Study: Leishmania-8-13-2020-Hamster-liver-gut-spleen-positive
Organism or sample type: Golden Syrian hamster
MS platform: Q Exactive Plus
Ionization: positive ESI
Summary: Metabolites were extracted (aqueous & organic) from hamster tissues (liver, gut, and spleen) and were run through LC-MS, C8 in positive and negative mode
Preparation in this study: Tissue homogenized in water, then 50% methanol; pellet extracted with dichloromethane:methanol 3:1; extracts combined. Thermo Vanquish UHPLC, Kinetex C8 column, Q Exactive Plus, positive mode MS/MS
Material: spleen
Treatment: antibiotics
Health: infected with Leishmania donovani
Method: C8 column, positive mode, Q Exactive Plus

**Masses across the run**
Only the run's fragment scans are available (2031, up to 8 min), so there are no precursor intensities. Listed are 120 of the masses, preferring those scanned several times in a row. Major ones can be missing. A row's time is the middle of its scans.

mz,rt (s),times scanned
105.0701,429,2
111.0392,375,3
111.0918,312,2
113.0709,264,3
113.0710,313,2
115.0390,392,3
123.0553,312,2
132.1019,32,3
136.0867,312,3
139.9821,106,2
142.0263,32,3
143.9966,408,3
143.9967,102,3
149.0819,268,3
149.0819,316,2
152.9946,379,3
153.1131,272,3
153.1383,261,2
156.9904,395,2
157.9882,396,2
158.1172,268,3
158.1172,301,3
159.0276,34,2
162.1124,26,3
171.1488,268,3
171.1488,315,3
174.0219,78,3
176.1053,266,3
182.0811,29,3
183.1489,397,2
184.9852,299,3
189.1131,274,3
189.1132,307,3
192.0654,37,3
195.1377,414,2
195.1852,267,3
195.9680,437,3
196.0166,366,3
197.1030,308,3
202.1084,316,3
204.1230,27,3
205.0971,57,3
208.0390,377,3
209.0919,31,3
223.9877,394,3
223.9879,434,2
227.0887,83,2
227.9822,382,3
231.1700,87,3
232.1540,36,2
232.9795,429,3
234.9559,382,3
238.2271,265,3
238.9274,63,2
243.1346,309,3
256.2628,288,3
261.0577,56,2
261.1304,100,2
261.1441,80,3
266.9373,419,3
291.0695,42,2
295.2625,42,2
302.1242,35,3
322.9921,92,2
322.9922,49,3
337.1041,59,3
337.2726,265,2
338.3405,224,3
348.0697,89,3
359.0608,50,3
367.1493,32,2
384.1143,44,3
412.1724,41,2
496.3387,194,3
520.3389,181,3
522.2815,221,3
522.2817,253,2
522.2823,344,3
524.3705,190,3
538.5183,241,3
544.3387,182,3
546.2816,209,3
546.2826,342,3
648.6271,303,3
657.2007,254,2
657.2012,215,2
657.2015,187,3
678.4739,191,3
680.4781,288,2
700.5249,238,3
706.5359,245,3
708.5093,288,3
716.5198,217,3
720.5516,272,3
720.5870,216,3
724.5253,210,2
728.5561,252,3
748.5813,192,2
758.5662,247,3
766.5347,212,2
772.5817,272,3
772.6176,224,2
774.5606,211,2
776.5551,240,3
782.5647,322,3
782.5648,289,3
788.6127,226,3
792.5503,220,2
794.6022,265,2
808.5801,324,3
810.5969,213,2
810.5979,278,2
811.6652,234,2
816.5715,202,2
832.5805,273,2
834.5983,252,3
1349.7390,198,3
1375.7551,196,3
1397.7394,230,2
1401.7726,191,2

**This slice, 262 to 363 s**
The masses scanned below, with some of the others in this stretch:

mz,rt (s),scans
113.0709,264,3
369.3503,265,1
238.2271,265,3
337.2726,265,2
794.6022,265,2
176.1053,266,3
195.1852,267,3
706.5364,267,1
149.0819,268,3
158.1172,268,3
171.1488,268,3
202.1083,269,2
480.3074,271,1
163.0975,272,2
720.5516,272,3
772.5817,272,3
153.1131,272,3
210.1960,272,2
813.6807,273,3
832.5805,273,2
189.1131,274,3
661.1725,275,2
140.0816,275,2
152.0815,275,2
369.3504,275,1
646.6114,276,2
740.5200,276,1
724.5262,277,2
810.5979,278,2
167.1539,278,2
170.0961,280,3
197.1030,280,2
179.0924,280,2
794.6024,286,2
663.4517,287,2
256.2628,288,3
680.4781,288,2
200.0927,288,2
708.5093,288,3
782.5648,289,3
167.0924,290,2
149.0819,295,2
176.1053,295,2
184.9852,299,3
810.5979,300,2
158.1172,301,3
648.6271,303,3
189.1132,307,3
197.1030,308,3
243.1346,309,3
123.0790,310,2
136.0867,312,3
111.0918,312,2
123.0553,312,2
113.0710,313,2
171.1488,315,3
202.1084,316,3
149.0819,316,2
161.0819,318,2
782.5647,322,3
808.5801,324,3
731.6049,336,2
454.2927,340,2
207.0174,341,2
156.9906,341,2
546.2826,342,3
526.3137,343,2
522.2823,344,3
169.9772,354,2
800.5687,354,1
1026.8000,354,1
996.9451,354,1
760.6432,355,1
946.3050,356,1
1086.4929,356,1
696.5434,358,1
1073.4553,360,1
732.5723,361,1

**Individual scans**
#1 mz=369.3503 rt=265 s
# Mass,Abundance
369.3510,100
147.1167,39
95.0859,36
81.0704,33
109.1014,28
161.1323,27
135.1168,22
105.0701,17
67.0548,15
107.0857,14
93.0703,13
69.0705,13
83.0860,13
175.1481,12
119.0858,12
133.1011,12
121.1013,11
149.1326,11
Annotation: Composition C27H45+; not identified further. (p = 1.00).
Annotated peaks: m/z 67.0548 C5H7+; m/z 69.0705 C5H9+; m/z 81.0704 C6H9+; m/z 83.0860 C6H11+; m/z 93.0703 C7H9+; m/z 95.0859 C7H11+; m/z 105.0701 C8H9+; m/z 107.0857 C8H11+; m/z 109.1014 C8H13+; m/z 119.0858 C9H11+; m/z 121.1013 C9H13+; m/z 133.1011 C10H13+; m/z 135.1168 C10H15+; m/z 147.1167 C11H15+; m/z 149.1326 C11H17+; m/z 161.1323 C12H17+; m/z 175.1481 C13H19+; m/z 369.3510 C27H45+ precursor

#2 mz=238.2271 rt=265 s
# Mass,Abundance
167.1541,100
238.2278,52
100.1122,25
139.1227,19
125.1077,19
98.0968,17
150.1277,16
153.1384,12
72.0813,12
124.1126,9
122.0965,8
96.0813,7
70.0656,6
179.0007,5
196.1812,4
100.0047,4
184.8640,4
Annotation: Composition C14H28N3+; not identified further. (p = 0.92).
Annotated peaks: m/z 70.0656 C4H8N+; m/z 72.0813 C4H10N+; m/z 96.0813 C6H10N+; m/z 98.0968 C6H12N+; m/z 100.1122 C6H14N+; m/z 122.0965 C8H12N+; m/z 124.1126 C8H14N+; m/z 125.1077 C7H13N2+; m/z 139.1227 C8H15N2+; m/z 150.1277 C10H16N+; m/z 153.1384 C9H17N2+; m/z 167.1541 C10H19N2+; m/z 196.1812 C11H22N3+; m/z 238.2278 C14H28N3+ precursor

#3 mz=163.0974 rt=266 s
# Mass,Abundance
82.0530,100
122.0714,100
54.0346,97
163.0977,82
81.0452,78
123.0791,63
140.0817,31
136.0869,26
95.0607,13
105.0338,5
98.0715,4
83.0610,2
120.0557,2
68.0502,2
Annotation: Composition C8H11N4+; not identified further. (p = 1.00).
Annotated peaks: m/z 54.0346 C3H4N+; m/z 81.0452 C4H5N2+; m/z 95.0607 C5H7N2+; m/z 122.0714 C6H8N3+; m/z 123.0791 C6H9N3+•; m/z 136.0869 C7H10N3+; m/z 163.0977 C8H11N4+ precursor

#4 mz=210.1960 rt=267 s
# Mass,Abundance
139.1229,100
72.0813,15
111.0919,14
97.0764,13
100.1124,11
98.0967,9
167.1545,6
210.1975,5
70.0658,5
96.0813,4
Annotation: Composition C12H24N3+; not identified further. (p = 0.98).
Annotated peaks: m/z 70.0658 C4H8N+; m/z 72.0813 C4H10N+; m/z 97.0764 C5H9N2+; m/z 98.0967 C6H12N+; m/z 100.1124 C6H14N+; m/z 111.0919 C6H11N2+; m/z 139.1229 C8H15N2+; m/z 167.1545 C10H19N2+; m/z 210.1975 C12H24N3+ precursor

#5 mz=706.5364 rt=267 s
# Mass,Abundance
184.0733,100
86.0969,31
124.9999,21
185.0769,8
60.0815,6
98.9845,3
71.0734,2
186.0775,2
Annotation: PC 30:0, C38H76NO8P, [M+H]+; phosphatidylcholine by its class-specific fragments. Only the total of carbons and double bonds is known.
Annotated peaks: m/z 60.0815 C3H10N+; m/z 86.0969 C5H12N+; m/z 124.9999 C2H6O4P+; m/z 184.0733 C5H15NO4P+

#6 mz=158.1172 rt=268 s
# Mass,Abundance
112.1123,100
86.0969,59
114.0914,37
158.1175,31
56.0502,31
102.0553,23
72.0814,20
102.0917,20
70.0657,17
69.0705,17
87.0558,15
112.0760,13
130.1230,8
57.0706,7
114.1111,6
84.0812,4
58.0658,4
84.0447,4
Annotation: Ion C8H16NO2+, likely [M+H]+ of C8H15NO2; structure open. (p = 0.86).
Annotated peaks: m/z 56.0502 C3H6N+; m/z 57.0706 C4H9+; m/z 69.0705 C5H9+; m/z 70.0657 C4H8N+; m/z 72.0814 C4H10N+; m/z 84.0812 C5H10N+; m/z 86.0969 C5H12N+; m/z 102.0553 C4H8NO2+; m/z 102.0917 C5H12NO+; m/z 112.0760 C6H10NO+; m/z 112.1123 C7H14N+; m/z 114.0914 C6H12NO+; m/z 130.1230 C7H16NO+; m/z 158.1175 C8H16NO2+ precursor
Chance of each structure for C8H15NO2 [M+H]+: 2-(ethenylamino)-4-methylpentanoic acid, C=CNC(CC(C)C)C(=O)O 0.13; 2-methyl-4-(2-methylpropyl)-1,3-oxazolidin-5-one, CC(C)CC1NC(C)OC1=O 0.04; none of these 0.83

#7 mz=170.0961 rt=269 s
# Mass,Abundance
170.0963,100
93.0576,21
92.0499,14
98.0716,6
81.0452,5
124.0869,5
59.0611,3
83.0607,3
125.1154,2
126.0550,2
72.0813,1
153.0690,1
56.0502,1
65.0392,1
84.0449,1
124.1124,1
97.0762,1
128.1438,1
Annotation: Composition C12H12N+; not identified further. (p = 1.00). Class: Benzene and substituted derivatives.
Annotated peaks: m/z 56.0502 C3H6N+; m/z 65.0392 C5H5+; m/z 92.0499 C6H6N+; m/z 93.0576 C6H7N+•; m/z 170.0963 C12H12N+ precursor

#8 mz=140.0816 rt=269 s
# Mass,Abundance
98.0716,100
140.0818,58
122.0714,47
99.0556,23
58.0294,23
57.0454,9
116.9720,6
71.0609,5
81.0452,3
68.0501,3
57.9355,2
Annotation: Composition C6H10N3O+; not identified further. (p = 1.00).
Annotated peaks: m/z 57.0454 C2H5N2+; m/z 58.0294 C2H4NO+; m/z 71.0609 C3H7N2+; m/z 98.0716 C4H8N3+; m/z 99.0556 C4H7N2O+; m/z 122.0714 C6H8N3+; m/z 140.0818 C6H10N3O+ precursor

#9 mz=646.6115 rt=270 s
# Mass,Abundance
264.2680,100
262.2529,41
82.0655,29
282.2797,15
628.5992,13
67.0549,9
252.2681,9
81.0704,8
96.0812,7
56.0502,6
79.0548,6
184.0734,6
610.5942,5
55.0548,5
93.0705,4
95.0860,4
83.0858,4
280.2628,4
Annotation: [M+H]+ of Cer 42:3;O2, C42H79NO3 (rule-based lipid annotation). Only the total of carbons and double bonds is known.
Annotated peaks: m/z 55.0548 C4H7+; m/z 56.0502 C3H6N+; m/z 67.0549 C5H7+; m/z 79.0548 C6H7+; m/z 81.0704 C6H9+; m/z 82.0655 C5H8N+; m/z 93.0705 C7H9+; m/z 96.0812 C6H10N+; m/z 252.2681 C17H34N+; m/z 262.2529 C18H32N+; m/z 264.2680 C18H34N+; m/z 282.2797 C18H36NO+; m/z 610.5942 C42H76NO+

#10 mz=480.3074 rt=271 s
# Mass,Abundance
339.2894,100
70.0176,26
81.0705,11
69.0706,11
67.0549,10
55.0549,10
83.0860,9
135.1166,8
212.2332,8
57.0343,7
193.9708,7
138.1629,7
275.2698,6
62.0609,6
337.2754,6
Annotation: LPE 18:1, C23H46NO7P, [M+H]+; lysophosphatidylethanolamine by its class-specific fragments. The chain is known only by its carbons and double bonds.
Annotated peaks: m/z 55.0549 C4H7+; m/z 57.0343 C3H5O+; m/z 62.0609 C2H8NO+; m/z 67.0549 C5H7+; m/z 69.0706 C5H9+; m/z 81.0705 C6H9+; m/z 83.0860 C6H11+; m/z 135.1166 C10H15+; m/z 337.2754 C21H37O3+; m/z 339.2894 C21H39O3+

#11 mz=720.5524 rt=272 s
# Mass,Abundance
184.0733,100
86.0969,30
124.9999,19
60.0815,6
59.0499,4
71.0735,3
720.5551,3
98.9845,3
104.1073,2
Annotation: [M+H]+ of PC 31:0, C39H78NO8P (rule-based lipid annotation).
Annotated peaks: m/z 60.0815 C3H10N+; m/z 86.0969 C5H12N+; m/z 124.9999 C2H6O4P+; m/z 184.0733 C5H15NO4P+; m/z 720.5551 C39H79NO8P+ precursor

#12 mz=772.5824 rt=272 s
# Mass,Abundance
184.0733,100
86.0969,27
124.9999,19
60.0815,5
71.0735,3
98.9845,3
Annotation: Composition C43H83NO8P+; not identified further. (p = 0.99).
Annotated peaks: m/z 60.0815 C3H10N+; m/z 86.0969 C5H12N+; m/z 124.9999 C2H6O4P+; m/z 184.0733 C5H15NO4P+

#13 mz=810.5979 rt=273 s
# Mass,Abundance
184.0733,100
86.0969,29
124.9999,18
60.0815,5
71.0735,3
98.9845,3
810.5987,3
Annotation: Fragments are those of a phosphatidylcholine. Mass fits PC 38:4, C46H84NO8P, as [M+H]+.
Annotated peaks: m/z 60.0815 C3H10N+; m/z 86.0969 C5H12N+; m/z 124.9999 C2H6O4P+; m/z 184.0733 C5H15NO4P+; m/z 810.5987 C46H85NO8P+ precursor

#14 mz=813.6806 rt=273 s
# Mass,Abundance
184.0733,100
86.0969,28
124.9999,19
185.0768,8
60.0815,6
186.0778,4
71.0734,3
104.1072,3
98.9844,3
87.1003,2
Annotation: SM 42:2;O2, C47H93N2O6P, [M+H]+; sphingomyelin by its class-specific fragments. Sum composition; the individual chains are not resolved.
Annotated peaks: m/z 60.0815 C3H10N+; m/z 86.0969 C5H12N+; m/z 124.9999 C2H6O4P+; m/z 184.0733 C5H15NO4P+

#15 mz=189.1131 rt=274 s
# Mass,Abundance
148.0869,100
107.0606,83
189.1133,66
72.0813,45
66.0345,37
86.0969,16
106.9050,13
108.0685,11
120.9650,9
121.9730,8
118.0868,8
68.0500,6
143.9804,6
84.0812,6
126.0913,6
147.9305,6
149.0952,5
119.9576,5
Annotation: Composition C10H13N4+; not identified further. (p = 1.00).
Annotated peaks: m/z 66.0345 C4H4N+; m/z 68.0500 C4H6N+; m/z 72.0813 C4H10N+; m/z 84.0812 C5H10N+; m/z 107.0606 C6H7N2+; m/z 108.0685 C6H8N2+•; m/z 148.0869 C8H10N3+; m/z 189.1133 C10H13N4+ precursor

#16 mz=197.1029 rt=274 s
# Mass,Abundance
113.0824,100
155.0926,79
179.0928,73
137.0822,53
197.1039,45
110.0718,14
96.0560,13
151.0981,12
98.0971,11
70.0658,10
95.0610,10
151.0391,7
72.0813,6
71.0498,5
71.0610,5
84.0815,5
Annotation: Ion C8H13N4O2+, likely [M+H]+ of C8H12N4O2; structure open. (p = 0.97).
Annotated peaks: m/z 70.0658 C4H8N+; m/z 71.0498 C4H7O+; m/z 71.0610 C3H7N2+; m/z 72.0813 C4H10N+; m/z 84.0815 C5H10N+; m/z 95.0610 C5H7N2+; m/z 96.0560 C4H6N3+; m/z 98.0971 C6H12N+; m/z 110.0718 C5H8N3+; m/z 113.0824 C4H9N4+; m/z 137.0822 C6H9N4+; m/z 151.0981 C7H11N4+; m/z 155.0926 C6H11N4O+; m/z 179.0928 C8H11N4O+; m/z 197.1039 C8H13N4O2+ precursor

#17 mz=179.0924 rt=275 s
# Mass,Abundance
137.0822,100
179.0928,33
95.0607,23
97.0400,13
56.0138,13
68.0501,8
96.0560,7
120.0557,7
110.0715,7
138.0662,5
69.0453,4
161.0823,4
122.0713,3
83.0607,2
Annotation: Composition C8H11N4O+; not identified further. (p = 1.00).
Annotated peaks: m/z 56.0138 C2H2NO+; m/z 68.0501 C4H6N+; m/z 69.0453 C3H5N2+; m/z 95.0607 C5H7N2+; m/z 96.0560 C4H6N3+; m/z 97.0400 C4H5N2O+; m/z 110.0715 C5H8N3+; m/z 120.0557 C6H6N3+; m/z 137.0822 C6H9N4+; m/z 138.0662 C6H8N3O+; m/z 179.0928 C8H11N4O+ precursor

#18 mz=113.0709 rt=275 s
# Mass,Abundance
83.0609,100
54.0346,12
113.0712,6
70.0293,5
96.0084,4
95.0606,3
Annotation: Ion C5H9N2O+, likely [M+H]+ of C5H8N2O; structure open. (p = 0.85).
Annotated peaks: m/z 54.0346 C3H4N+; m/z 70.0293 C3H4NO+; m/z 83.0609 C4H7N2+; m/z 113.0712 C5H9N2O+ precursor

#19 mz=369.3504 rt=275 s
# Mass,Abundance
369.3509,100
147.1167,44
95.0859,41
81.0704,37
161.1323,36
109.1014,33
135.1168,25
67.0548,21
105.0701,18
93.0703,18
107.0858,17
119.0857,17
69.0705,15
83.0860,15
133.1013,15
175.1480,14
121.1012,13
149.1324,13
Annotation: Composition C27H45+; not identified further. (p = 1.00).
Annotated peaks: m/z 67.0548 C5H7+; m/z 69.0705 C5H9+; m/z 81.0704 C6H9+; m/z 83.0860 C6H11+; m/z 93.0703 C7H9+; m/z 95.0859 C7H11+; m/z 105.0701 C8H9+; m/z 107.0858 C8H11+; m/z 109.1014 C8H13+; m/z 119.0857 C9H11+; m/z 121.1012 C9H13+; m/z 133.1013 C10H13+; m/z 135.1168 C10H15+; m/z 147.1167 C11H15+; m/z 149.1324 C11H17+; m/z 161.1323 C12H17+; m/z 175.1480 C13H19+; m/z 369.3509 C27H45+ precursor

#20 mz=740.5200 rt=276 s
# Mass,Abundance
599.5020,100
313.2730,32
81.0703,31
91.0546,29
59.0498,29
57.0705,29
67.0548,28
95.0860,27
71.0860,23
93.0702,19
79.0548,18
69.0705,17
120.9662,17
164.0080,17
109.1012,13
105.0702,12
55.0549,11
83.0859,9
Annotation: Composition C41H75NO8P+; not identified further. (p = 1.00). Class: Glycerophospholipids.
Annotated peaks: m/z 55.0549 C4H7+; m/z 57.0705 C4H9+; m/z 59.0498 C3H7O+; m/z 67.0548 C5H7+; m/z 69.0705 C5H9+; m/z 71.0860 C5H11+; m/z 79.0548 C6H7+; m/z 81.0703 C6H9+; m/z 83.0859 C6H11+; m/z 91.0546 C7H7+; m/z 93.0702 C7H9+; m/z 95.0860 C7H11+; m/z 105.0702 C8H9+; m/z 109.1012 C8H13+; m/z 313.2730 C19H37O3+; m/z 599.5020 C39H67O4+

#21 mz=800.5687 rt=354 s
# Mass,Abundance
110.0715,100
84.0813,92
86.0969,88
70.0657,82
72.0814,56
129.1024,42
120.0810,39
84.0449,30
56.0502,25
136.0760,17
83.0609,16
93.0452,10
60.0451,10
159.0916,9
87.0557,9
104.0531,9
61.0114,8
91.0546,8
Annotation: By mass alone: 159.0916 C10H11N2+, 120.0810 C8H10N+, 93.0452 C5H5N2+, 91.0546 C7H7+, 87.0557 C3H7N2O+, 86.0969 C5H12N+, 84.0813 C5H10N+, 84.0449 C4H6NO+, 83.0609 C4H7N2+, 72.0814 C4H10N+, 70.0657 C4H8N+, 60.0451 C2H6NO+, 56.0502 C3H6N+. Commonly read as 120.0810 (phenylalanine immonium), 84.0813 (lysine or pipecolate immonium), 84.0449 (glutamate or glutamine fragment), though other structures fit. No confident formula. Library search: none.

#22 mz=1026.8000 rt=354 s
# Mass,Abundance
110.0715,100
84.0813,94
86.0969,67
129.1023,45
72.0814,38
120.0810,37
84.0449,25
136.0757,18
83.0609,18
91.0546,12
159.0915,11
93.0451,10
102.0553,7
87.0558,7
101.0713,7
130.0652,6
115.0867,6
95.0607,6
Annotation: By mass alone: 159.0915 C10H11N2+, 130.0652 C9H8N+, 120.0810 C8H10N+, 115.0867 C5H11N2O+, 102.0553 C4H8NO2+, 101.0713 C4H9N2O+, 95.0607 C5H7N2+, 93.0451 C5H5N2+, 91.0546 C7H7+, 87.0558 C3H7N2O+, 86.0969 C5H12N+, 84.0813 C5H10N+, 84.0449 C4H6NO+, 83.0609 C4H7N2+, 72.0814 C4H10N+. Commonly read as 120.0810 (phenylalanine immonium), 84.0813 (lysine or pipecolate immonium), 84.0449 (glutamate or glutamine fragment), though other structures fit. No confident formula. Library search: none.

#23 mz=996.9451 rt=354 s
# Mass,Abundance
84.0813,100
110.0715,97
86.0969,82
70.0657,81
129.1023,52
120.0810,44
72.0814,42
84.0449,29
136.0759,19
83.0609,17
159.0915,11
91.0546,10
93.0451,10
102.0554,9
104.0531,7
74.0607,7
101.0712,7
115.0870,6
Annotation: By mass alone: 159.0915 C10H11N2+, 120.0810 C8H10N+, 115.0870 C5H11N2O+, 102.0554 C4H8NO2+, 101.0712 C4H9N2O+, 93.0451 C5H5N2+, 91.0546 C7H7+, 86.0969 C5H12N+, 84.0813 C5H10N+, 84.0449 C4H6NO+, 83.0609 C4H7N2+, 74.0607 C3H8NO+, 72.0814 C4H10N+, 70.0657 C4H8N+. Commonly read as 120.0810 (phenylalanine immonium), 86.0969 (leucine or isoleucine immonium), 84.0813 (lysine or pipecolate immonium), though other structures fit. No confident formula. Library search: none.

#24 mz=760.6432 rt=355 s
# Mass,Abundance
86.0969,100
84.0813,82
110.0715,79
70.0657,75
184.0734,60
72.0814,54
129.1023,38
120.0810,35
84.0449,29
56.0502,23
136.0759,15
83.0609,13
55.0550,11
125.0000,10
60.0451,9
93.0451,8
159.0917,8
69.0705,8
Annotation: By mass alone: 159.0917 C10H11N2+, 120.0810 C8H10N+, 93.0451 C5H5N2+, 86.0969 C5H12N+, 84.0813 C5H10N+, 84.0449 C4H6NO+, 83.0609 C4H7N2+, 72.0814 C4H10N+, 70.0657 C4H8N+, 69.0705 C5H9+, 60.0451 C2H6NO+, 56.0502 C3H6N+, 55.0550 C4H7+. Commonly read as 120.0810 (phenylalanine immonium), 84.0813 (lysine or pipecolate immonium), 84.0449 (glutamate or glutamine fragment), though other structures fit. No confident formula. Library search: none.

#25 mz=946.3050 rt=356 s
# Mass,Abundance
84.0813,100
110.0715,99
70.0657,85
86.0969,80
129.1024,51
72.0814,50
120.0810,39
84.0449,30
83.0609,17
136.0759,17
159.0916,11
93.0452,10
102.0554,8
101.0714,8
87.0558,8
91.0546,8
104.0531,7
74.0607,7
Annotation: By mass alone: 159.0916 C10H11N2+, 120.0810 C8H10N+, 102.0554 C4H8NO2+, 101.0714 C4H9N2O+, 93.0452 C5H5N2+, 91.0546 C7H7+, 87.0558 C3H7N2O+, 86.0969 C5H12N+, 84.0813 C5H10N+, 84.0449 C4H6NO+, 83.0609 C4H7N2+, 74.0607 C3H8NO+, 72.0814 C4H10N+, 70.0657 C4H8N+. Commonly read as 120.0810 (phenylalanine immonium), 86.0969 (leucine or isoleucine immonium), 84.0813 (lysine or pipecolate immonium), though other structures fit. No confident formula. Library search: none.

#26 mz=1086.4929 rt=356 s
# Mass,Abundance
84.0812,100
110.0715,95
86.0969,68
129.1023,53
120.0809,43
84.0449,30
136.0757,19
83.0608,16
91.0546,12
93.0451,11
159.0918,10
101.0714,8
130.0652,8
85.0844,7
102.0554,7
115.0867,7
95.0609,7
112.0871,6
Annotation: By mass alone: 159.0918 C10H11N2+, 130.0652 C9H8N+, 120.0809 C8H10N+, 115.0867 C5H11N2O+, 102.0554 C4H8NO2+, 101.0714 C4H9N2O+, 95.0609 C5H7N2+, 93.0451 C5H5N2+, 91.0546 C7H7+, 86.0969 C5H12N+, 84.0812 C5H10N+, 84.0449 C4H6NO+, 83.0608 C4H7N2+. Commonly read as 120.0809 (phenylalanine immonium), 84.0812 (lysine or pipecolate immonium), 84.0449 (glutamate or glutamine fragment), though other structures fit. No confident formula. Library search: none.

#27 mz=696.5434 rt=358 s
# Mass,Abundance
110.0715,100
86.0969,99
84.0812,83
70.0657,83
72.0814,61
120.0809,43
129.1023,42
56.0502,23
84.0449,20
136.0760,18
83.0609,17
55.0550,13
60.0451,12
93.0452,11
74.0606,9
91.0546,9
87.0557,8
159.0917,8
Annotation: By mass alone: 159.0917 C10H11N2+, 120.0809 C8H10N+, 93.0452 C5H5N2+, 91.0546 C7H7+, 87.0557 C3H7N2O+, 86.0969 C5H12N+, 84.0812 C5H10N+, 84.0449 C4H6NO+, 83.0609 C4H7N2+, 74.0606 C3H8NO+, 72.0814 C4H10N+, 70.0657 C4H8N+, 60.0451 C2H6NO+, 56.0502 C3H6N+, 55.0550 C4H7+. Commonly read as 120.0809 (phenylalanine immonium), 86.0969 (leucine or isoleucine immonium), 84.0812 (lysine or pipecolate immonium), though other structures fit. No confident formula. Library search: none.

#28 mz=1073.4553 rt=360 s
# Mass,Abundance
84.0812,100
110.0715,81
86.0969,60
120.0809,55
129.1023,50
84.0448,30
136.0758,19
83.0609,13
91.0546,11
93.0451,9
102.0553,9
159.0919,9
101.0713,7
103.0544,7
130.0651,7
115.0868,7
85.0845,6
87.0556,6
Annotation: By mass alone: 159.0919 C10H11N2+, 130.0651 C9H8N+, 120.0809 C8H10N+, 115.0868 C5H11N2O+, 103.0544 C8H7+, 102.0553 C4H8NO2+, 101.0713 C4H9N2O+, 93.0451 C5H5N2+, 91.0546 C7H7+, 87.0556 C3H7N2O+, 86.0969 C5H12N+, 84.0812 C5H10N+, 84.0448 C4H6NO+, 83.0609 C4H7N2+. Commonly read as 120.0809 (phenylalanine immonium), 86.0969 (leucine or isoleucine immonium), 84.0812 (lysine or pipecolate immonium), though other structures fit. No confident formula. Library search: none.

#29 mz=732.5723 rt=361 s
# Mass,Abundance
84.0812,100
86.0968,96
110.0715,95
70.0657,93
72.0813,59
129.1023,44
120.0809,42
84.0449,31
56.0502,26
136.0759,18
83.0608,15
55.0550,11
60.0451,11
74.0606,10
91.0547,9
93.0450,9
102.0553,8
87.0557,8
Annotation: By mass alone: 120.0809 C8H10N+, 102.0553 C4H8NO2+, 93.0450 C5H5N2+, 91.0547 C7H7+, 87.0557 C3H7N2O+, 86.0968 C5H12N+, 84.0812 C5H10N+, 84.0449 C4H6NO+, 83.0608 C4H7N2+, 74.0606 C3H8NO+, 72.0813 C4H10N+, 70.0657 C4H8N+, 60.0451 C2H6NO+, 56.0502 C3H6N+, 55.0550 C4H7+. Commonly read as 120.0809 (phenylalanine immonium), 86.0968 (leucine or isoleucine immonium), 84.0812 (lysine or pipecolate immonium), though other structures fit. No confident formula. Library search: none.

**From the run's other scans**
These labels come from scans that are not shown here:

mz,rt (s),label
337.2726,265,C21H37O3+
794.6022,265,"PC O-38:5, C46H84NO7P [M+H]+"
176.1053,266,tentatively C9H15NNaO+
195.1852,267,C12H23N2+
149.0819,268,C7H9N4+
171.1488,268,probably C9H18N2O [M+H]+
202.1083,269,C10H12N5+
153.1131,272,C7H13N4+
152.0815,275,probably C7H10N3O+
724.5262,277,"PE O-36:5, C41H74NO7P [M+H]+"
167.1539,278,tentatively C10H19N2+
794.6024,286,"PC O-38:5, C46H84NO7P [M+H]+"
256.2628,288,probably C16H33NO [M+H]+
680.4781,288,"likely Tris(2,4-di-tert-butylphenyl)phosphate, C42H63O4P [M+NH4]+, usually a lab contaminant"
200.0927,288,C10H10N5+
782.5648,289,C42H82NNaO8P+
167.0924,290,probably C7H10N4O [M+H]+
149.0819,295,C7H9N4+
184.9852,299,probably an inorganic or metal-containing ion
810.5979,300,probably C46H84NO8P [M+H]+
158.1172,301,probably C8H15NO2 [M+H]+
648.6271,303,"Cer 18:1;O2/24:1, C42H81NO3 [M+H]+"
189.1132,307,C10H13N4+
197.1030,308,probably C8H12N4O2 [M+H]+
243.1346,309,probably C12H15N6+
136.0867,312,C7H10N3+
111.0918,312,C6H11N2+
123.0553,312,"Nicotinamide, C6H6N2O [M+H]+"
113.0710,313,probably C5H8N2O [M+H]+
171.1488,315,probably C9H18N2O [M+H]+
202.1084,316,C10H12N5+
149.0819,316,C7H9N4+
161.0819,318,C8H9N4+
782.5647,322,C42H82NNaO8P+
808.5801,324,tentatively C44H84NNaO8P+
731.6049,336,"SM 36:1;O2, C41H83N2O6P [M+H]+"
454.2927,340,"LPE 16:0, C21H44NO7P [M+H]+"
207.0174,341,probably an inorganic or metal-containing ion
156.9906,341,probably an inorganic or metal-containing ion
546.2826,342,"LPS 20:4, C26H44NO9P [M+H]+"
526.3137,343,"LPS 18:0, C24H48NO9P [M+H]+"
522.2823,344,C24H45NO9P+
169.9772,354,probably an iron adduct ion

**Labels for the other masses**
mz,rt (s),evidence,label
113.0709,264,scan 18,probably C5H8N2O [M+H]+
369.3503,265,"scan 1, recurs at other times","C27H45+ (perhaps background, or a peak's tail)"
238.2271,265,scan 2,C14H28N3+
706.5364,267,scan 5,"PC 30:0, C38H76NO8P [M+H]+"
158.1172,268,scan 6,probably C8H15NO2 [M+H]+
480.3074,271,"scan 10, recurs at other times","LPE 18:1, C23H46NO7P [M+H]+ (perhaps background, or a peak's tail)"
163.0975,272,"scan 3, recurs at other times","C8H11N4+ (perhaps background, or a peak's tail)"
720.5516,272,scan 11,"PC 31:0, C39H78NO8P [M+H]+"
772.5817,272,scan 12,C43H83NO8P+
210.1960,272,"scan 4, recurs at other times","C12H24N3+ (perhaps background, or a peak's tail)"
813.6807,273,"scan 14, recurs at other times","SM 42:2;O2, C47H93N2O6P [M+H]+ (perhaps background, or a peak's tail)"
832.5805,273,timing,probably [M+Na]+ of the molecule that gives 810.5979 (PC 38:4)
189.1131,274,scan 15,C10H13N4+
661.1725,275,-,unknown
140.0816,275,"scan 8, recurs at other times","C6H10N3O+ (perhaps background, or a peak's tail)"
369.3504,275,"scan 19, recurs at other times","C27H45+ (perhaps background, or a peak's tail)"
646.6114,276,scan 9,"Cer 42:3;O2, C42H79NO3 [M+H]+"
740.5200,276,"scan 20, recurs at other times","C41H75NO8P+ (perhaps background, or a peak's tail)"
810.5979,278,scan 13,"PC 38:4, C46H84NO8P [M+H]+"
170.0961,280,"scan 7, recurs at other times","C12H12N+ (perhaps background, or a peak's tail)"
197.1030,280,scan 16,probably C8H12N4O2 [M+H]+
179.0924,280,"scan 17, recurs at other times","C8H11N4O+ (perhaps background, or a peak's tail)"
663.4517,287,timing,"probably [M+H]+ of the molecule that gives 680.4781 (likely Tris(2,4-di-tert-butylphenyl)phosphate), usually a lab contaminant"
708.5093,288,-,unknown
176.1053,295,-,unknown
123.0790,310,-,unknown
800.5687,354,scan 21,unknown
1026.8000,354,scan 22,unknown
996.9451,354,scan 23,unknown
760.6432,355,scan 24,unknown
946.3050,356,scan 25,unknown
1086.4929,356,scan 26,unknown
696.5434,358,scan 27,unknown
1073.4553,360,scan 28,unknown
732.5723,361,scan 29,unknown

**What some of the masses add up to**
- At 278 s, 2 masses probably come from one molecule, PC 38:4 (C46H84NO8P): 810.5979 [M+H]+ and 832.5805 [M+Na]+.
- At 288 s, 2 masses probably come from one molecule, likely Tris(2,4-di-tert-butylphenyl)phosphate (C42H63O4P), usually a lab contaminant: 680.4781 [M+NH4]+ and 663.4517 [M+H]+.